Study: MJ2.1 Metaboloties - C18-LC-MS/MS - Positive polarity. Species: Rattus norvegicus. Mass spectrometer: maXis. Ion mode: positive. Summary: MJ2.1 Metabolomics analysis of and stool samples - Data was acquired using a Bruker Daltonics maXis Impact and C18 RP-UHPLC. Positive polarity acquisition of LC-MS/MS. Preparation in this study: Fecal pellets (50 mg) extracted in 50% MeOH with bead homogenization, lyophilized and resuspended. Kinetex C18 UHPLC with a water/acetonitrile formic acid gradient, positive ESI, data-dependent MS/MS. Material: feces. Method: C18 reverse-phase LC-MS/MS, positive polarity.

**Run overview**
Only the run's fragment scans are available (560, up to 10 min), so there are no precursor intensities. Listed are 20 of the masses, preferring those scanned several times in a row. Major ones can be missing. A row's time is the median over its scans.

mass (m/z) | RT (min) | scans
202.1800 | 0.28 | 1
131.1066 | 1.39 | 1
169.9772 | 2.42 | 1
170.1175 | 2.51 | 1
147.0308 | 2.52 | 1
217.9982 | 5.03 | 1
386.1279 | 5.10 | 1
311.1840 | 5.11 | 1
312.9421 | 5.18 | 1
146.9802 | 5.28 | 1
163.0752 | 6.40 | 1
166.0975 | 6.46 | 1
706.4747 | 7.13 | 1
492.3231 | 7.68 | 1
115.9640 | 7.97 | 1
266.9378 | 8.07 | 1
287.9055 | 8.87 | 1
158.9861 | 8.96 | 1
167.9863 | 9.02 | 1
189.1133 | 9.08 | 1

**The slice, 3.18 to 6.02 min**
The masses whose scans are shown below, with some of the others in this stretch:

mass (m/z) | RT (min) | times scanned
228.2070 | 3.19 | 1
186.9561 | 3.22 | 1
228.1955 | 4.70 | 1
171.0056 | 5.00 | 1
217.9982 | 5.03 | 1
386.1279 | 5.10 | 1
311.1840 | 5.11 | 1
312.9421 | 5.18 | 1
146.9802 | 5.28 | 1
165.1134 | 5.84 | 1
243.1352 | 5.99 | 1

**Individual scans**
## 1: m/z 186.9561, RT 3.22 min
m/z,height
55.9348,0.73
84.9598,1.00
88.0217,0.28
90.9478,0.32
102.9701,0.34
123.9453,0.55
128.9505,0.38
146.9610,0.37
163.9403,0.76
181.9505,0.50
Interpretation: Likely inorganic or metal-containing ion.

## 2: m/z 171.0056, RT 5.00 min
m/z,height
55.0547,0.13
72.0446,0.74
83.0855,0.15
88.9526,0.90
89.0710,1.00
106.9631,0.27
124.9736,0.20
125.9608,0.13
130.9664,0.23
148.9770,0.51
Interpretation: Best ion formula, uncertain: C8H4NaO3+. This ion alone may not settle the call. Some main peaks are unassigned, so the spectrum may be mixed.

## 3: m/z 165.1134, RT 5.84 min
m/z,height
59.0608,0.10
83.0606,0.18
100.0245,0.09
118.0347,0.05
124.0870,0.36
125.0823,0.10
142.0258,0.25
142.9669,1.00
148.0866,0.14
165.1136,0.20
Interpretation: Composition C8H13N4+; not identified further. Some main peaks are unassigned, so the spectrum may be mixed.

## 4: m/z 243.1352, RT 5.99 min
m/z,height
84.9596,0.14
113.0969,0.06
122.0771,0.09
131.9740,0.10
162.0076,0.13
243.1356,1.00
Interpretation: Best ion formula, uncertain: C14H20NaO2+.

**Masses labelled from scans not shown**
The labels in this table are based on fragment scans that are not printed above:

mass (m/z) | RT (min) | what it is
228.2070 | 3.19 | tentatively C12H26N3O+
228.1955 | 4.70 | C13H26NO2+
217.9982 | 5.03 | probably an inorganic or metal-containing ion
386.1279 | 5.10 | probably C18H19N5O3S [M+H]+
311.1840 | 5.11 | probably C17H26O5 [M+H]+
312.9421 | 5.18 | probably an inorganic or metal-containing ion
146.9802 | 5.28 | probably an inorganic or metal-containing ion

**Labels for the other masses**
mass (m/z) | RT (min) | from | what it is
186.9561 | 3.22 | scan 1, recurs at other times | probably an inorganic or metal-containing ion (perhaps background, or a peak's tail)
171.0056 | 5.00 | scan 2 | tentatively C8H4NaO3+ (the spectrum may be mixed)
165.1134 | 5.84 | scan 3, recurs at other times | probably C8H13N4+ (the spectrum may be mixed) (perhaps background, or a peak's tail)
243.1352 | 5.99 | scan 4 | tentatively C14H20NaO2+